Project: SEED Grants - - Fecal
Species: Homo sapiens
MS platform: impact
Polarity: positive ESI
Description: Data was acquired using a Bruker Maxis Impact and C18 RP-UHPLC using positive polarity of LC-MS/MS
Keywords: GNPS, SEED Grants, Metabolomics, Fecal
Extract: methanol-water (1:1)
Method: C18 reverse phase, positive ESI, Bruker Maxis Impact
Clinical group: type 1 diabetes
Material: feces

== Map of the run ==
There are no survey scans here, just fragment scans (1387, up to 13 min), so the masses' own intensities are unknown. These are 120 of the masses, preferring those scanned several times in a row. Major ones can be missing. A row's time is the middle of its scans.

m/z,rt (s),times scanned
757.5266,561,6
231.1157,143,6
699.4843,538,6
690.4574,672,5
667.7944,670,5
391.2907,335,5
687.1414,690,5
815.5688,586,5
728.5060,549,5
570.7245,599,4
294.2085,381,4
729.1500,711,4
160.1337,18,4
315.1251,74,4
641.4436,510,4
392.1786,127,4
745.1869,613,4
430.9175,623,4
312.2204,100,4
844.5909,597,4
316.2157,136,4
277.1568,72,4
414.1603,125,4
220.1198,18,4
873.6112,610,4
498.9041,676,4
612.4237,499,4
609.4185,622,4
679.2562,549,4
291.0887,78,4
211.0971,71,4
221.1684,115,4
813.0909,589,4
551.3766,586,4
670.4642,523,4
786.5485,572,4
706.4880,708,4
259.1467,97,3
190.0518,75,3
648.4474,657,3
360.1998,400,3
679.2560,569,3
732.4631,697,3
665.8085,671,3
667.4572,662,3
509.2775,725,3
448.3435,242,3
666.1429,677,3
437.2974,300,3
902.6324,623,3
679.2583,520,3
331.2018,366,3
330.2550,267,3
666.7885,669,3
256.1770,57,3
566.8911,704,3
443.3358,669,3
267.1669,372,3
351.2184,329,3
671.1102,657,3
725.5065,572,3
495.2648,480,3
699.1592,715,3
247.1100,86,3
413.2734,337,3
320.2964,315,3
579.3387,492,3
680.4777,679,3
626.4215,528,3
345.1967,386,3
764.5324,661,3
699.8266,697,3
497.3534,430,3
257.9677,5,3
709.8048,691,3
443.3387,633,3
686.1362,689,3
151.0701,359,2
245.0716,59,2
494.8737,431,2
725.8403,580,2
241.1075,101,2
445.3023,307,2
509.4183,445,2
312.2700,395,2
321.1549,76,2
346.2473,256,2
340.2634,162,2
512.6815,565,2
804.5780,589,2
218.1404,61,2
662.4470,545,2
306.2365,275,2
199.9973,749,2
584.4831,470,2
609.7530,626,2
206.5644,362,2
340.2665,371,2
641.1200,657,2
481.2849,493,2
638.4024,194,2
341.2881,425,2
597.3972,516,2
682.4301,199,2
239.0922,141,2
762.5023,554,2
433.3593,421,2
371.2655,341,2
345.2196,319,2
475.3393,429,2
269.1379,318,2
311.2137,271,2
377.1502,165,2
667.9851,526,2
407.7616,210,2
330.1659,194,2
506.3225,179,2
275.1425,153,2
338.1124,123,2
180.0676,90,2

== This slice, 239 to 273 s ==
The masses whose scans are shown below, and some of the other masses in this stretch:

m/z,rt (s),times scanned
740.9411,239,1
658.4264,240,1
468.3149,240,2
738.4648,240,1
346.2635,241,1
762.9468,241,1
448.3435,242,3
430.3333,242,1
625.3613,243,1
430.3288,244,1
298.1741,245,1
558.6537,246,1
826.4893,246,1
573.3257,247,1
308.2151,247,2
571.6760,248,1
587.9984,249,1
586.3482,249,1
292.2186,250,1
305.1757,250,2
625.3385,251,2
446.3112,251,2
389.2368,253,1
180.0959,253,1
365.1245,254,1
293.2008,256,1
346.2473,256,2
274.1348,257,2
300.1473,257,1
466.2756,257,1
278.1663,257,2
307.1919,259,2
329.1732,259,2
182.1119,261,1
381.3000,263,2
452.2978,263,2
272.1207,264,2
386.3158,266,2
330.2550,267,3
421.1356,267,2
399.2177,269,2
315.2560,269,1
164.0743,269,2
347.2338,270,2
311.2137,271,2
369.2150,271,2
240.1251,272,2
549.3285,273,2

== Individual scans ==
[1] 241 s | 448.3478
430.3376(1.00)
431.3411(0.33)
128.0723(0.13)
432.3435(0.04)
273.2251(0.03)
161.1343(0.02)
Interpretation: The ion is C27H46NO4+. Class: Steroids and steroid derivatives. A better scan would help confirm this.
Peak assignments:
  430.3376 C27H44NO3+ (H2O lost)
  128.0723 C6H10NO2+

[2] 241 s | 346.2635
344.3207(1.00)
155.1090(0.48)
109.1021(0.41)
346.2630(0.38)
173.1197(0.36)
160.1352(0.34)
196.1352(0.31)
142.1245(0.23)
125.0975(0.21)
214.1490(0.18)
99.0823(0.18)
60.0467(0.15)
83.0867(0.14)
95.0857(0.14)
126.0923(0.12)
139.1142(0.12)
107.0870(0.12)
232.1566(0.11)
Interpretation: C18H36NO5+; most likely C18H35NO5 as [M+H]+. No structure assigned. A better scan would help confirm this.
Peak assignments:
  346.2630 precursor
  232.1566 C11H22NO4+
  173.1197 C9H17O3+
  160.1352 C8H18NO2+
  155.1090 C9H15O2+
  142.1245 C8H16NO+
  139.1142 C9H15O+
  126.0923 C7H12NO+
  125.0975 C8H13O+
  109.1021 C8H13+
  107.0870 C8H11+
  99.0823 C6H11O+
  95.0857 C7H11+
  83.0867 C6H11+
  60.0467 C2H6NO+

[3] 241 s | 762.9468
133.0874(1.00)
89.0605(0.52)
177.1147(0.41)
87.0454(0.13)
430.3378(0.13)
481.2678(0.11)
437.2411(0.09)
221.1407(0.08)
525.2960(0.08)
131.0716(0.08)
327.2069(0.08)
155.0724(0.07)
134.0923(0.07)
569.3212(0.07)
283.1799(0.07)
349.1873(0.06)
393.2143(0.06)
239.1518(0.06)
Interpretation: Small ions: 89.0605 C4H9O2+, 87.0454 C4H7O2+. No confident formula. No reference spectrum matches.

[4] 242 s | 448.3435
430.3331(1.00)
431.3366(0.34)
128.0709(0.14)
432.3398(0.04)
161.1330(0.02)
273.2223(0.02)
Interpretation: The ion is C27H46NO4+. Class: Steroids and steroid derivatives.
Peak assignments:
  430.3331 C27H44NO3+ (H2O lost)
  128.0709 C6H10NO2+

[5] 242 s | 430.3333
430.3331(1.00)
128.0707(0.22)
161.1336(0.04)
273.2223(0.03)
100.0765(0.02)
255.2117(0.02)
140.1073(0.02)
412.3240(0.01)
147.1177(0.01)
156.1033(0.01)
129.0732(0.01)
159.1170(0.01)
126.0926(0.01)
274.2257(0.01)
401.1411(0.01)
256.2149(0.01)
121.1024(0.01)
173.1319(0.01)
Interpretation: C27H44NO3+; most likely C27H43NO3 as [M+H]+. No structure assigned.
Peak assignments:
  430.3331 precursor
  412.3240 C27H42NO2+ (H2O lost)
  273.2223 C19H29O+
  255.2117 C19H27+
  161.1336 C12H17+
  159.1170 C12H15+
  156.1033 C8H14NO2+
  147.1177 C11H15+
  140.1073 C8H14NO+
  128.0707 C6H10NO2+
  100.0765 C5H10NO+

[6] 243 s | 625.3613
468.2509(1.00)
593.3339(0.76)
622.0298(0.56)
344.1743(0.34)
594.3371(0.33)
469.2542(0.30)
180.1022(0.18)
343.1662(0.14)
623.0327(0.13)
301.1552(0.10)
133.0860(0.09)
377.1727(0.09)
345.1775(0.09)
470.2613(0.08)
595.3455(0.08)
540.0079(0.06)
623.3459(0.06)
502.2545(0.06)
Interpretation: C34H49N4O7+; most likely C34H48N4O7 as [M+H]+. No structure assigned.
Peak assignments:
  593.3339 C33H45N4O6+ (CH4O lost)
  502.2545 C26H36N3O7+
  470.2613 C27H36NO6+
  468.2509 C26H34N3O5+
  377.1727 C19H25N2O6+
  344.1743 C16H26NO7+
  180.1022 C10H14NO2+

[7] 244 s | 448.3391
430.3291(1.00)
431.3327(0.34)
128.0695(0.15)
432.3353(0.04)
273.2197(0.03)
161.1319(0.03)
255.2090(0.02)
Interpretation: Ion formula probably C27H46NO4+. A better scan would help confirm this.

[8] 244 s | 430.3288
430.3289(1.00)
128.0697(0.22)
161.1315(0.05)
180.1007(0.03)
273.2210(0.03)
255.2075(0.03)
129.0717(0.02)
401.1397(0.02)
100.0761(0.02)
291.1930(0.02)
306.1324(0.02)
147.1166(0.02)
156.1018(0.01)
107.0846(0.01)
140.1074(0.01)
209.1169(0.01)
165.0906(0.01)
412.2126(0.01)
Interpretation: Formula candidates: C22H44N3O5+, score 0.13. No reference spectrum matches.

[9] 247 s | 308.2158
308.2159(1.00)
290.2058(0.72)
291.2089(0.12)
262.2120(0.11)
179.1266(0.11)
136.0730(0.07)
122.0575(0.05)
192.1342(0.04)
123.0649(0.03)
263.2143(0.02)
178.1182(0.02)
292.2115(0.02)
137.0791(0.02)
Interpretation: Neutral losses: H2O to 290.2058, CH2O2 to 262.2120. No confident formula. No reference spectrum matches.

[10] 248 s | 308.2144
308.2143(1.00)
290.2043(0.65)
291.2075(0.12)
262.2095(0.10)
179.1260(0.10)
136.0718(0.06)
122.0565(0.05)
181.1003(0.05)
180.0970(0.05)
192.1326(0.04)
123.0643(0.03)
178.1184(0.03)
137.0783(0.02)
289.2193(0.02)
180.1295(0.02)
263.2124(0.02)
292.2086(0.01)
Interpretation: Neutral losses: H2O to 290.2043, CH2O2 to 262.2095. No confident formula. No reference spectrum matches.

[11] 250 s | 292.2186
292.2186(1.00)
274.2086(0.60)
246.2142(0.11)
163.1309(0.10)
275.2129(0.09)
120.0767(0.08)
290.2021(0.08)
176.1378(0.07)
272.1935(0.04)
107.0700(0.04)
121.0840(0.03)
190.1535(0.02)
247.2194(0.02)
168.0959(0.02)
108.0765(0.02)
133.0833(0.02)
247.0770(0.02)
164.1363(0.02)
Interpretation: Neutral losses: H2O to 274.2086, CH2O2 to 246.2142. No confident formula. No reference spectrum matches.

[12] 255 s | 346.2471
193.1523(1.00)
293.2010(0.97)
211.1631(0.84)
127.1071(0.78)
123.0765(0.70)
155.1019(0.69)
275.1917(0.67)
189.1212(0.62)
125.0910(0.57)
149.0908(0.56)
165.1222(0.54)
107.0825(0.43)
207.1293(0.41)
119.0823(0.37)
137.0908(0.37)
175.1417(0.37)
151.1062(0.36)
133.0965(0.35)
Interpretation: Small ions: 133.0965 C5H13N2O2+. No confident formula. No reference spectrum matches.

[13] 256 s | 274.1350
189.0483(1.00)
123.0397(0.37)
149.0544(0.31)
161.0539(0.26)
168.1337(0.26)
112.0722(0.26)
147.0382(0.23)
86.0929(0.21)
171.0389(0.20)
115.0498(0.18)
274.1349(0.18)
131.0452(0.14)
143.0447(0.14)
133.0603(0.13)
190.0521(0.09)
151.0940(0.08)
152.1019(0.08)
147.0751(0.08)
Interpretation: Small ions: 115.0498 C4H7N2O2+. No confident formula. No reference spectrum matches.

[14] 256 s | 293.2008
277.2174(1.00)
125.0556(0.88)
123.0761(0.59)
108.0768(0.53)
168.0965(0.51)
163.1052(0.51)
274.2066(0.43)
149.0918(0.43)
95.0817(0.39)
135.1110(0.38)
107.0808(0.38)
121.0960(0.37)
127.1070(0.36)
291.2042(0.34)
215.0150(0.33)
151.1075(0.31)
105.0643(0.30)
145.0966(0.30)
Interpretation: Small ions: 145.0966 C6H13N2O2+, 107.0808 C3H11N2O2+. No confident formula. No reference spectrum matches.

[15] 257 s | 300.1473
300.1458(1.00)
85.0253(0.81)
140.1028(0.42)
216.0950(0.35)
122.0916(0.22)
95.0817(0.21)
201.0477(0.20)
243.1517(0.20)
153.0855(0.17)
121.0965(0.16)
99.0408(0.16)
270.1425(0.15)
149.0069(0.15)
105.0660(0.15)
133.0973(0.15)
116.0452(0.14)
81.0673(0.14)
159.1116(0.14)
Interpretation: Small ions: 121.0965 C4H13N2O2+. No confident formula. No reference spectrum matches.

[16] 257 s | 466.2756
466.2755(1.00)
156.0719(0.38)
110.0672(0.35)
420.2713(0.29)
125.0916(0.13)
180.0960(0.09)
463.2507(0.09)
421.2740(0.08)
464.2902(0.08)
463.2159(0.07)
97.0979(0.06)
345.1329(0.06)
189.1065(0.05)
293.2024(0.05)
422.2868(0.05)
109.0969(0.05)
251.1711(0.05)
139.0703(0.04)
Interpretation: Neutral losses: CO2 to 422.2868, CH2O2 to 420.2713. No confident formula. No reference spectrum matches.

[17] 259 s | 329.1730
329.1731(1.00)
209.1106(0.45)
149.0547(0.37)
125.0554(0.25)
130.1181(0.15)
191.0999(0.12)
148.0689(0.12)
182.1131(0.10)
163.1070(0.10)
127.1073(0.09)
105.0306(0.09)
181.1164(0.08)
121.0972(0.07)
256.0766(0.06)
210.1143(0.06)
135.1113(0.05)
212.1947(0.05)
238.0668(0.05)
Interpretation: Ion formula probably C18H26NaO4+. Another ion of the same compound would help confirm this. Much of the strong signal is not assigned to this ion.

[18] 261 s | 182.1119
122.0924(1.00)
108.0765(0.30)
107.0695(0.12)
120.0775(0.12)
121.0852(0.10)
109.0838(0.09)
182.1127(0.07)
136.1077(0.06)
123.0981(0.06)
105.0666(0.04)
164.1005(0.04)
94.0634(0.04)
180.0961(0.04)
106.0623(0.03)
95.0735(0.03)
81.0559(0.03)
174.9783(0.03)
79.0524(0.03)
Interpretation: Neutral losses: C2H4O2 to 122.0924. Small ions: 107.0695 C4H11O3+. No confident formula. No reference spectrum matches.

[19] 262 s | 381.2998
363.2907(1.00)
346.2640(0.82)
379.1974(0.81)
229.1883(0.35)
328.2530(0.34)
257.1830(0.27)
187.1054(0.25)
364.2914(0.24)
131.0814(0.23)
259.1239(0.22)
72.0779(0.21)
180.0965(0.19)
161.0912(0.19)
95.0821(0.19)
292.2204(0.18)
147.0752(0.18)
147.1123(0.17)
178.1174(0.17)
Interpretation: Neutral losses: H2O to 363.2907, H2O + NH3 to 346.2640. Small ions: 147.1123 C6H15N2O2+. No confident formula. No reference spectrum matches.

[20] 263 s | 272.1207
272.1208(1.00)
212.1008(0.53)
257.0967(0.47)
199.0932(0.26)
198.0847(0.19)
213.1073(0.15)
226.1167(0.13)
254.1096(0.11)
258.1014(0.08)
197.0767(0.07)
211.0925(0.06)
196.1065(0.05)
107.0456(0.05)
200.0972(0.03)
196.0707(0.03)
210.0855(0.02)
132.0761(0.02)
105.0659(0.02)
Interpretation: Neutral losses: H2O to 254.1096, CH2O2 to 226.1167, C2H4O2 to 212.1008. No confident formula. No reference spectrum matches.

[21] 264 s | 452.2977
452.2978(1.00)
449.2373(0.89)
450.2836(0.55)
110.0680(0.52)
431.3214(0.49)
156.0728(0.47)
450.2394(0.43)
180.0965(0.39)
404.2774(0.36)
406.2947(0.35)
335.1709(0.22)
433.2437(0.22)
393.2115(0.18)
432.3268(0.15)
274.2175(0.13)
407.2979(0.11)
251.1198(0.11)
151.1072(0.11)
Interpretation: Neutral losses: CH2O2 to 406.2947. Small ions: 151.1072 C5H15N2O3+. No confident formula. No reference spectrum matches.

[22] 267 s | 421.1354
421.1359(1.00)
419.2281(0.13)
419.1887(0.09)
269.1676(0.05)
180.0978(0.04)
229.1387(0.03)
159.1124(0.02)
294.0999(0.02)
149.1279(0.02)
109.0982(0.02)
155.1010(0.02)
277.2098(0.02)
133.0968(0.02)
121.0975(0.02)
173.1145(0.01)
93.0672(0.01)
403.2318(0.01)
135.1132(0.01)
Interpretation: Small ions: 149.1279 C6H17N2O2+, 133.0968 C5H13N2O2+. No confident formula. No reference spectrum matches.

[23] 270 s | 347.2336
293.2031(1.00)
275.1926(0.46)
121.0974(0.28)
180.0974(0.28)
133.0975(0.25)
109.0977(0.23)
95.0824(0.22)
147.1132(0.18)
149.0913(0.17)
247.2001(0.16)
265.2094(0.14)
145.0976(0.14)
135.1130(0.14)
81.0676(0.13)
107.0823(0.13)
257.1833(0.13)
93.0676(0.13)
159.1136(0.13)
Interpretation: Neutral losses: 3 H2O to 293.2031. No confident formula. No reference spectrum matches.

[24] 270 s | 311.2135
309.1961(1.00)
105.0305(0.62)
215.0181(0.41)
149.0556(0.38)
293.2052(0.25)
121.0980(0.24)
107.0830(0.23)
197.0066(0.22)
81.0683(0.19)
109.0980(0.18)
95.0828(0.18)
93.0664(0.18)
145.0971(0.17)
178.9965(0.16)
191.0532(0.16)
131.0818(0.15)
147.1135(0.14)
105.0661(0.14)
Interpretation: Neutral losses: H2O to 293.2052. No confident formula. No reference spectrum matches.

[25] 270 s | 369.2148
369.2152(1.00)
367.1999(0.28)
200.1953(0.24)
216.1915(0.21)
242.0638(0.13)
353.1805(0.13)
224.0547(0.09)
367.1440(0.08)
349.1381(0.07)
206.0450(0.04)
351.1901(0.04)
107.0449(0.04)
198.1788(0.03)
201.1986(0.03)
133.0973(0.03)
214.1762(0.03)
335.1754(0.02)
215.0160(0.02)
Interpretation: No confident formula. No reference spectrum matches.

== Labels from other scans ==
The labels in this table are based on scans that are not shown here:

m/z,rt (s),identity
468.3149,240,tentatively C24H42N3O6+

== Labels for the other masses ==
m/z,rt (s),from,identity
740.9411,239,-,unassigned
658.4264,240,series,"likely an ethoxylated polymer, in a series with steps of C2H4O"
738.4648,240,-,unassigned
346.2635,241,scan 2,probably C18H35NO5 [M+H]+
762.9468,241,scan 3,unassigned
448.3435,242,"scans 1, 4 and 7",probably C27H46NO4+
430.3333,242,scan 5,probably C27H43NO3 [M+H]+
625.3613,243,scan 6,probably C34H48N4O7 [M+H]+
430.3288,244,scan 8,unassigned
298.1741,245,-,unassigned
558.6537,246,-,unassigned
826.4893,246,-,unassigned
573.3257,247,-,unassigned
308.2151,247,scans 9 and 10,unassigned
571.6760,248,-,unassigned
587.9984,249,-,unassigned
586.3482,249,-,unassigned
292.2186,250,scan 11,unassigned
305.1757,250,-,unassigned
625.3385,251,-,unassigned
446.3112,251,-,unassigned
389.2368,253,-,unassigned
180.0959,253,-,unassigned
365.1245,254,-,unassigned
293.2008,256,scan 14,unassigned
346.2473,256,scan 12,unassigned
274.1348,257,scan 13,unassigned
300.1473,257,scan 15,unassigned
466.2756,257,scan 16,unassigned
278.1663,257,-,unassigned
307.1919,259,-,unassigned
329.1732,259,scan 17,tentatively C18H26NaO4+ (the spectrum may be mixed)
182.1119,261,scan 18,unassigned
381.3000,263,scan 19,unassigned
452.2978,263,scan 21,unassigned
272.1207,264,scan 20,unassigned
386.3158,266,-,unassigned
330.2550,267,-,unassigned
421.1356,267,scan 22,unassigned
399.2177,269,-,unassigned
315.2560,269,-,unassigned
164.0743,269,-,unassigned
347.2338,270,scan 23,unassigned
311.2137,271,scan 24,unassigned
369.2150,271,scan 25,unassigned
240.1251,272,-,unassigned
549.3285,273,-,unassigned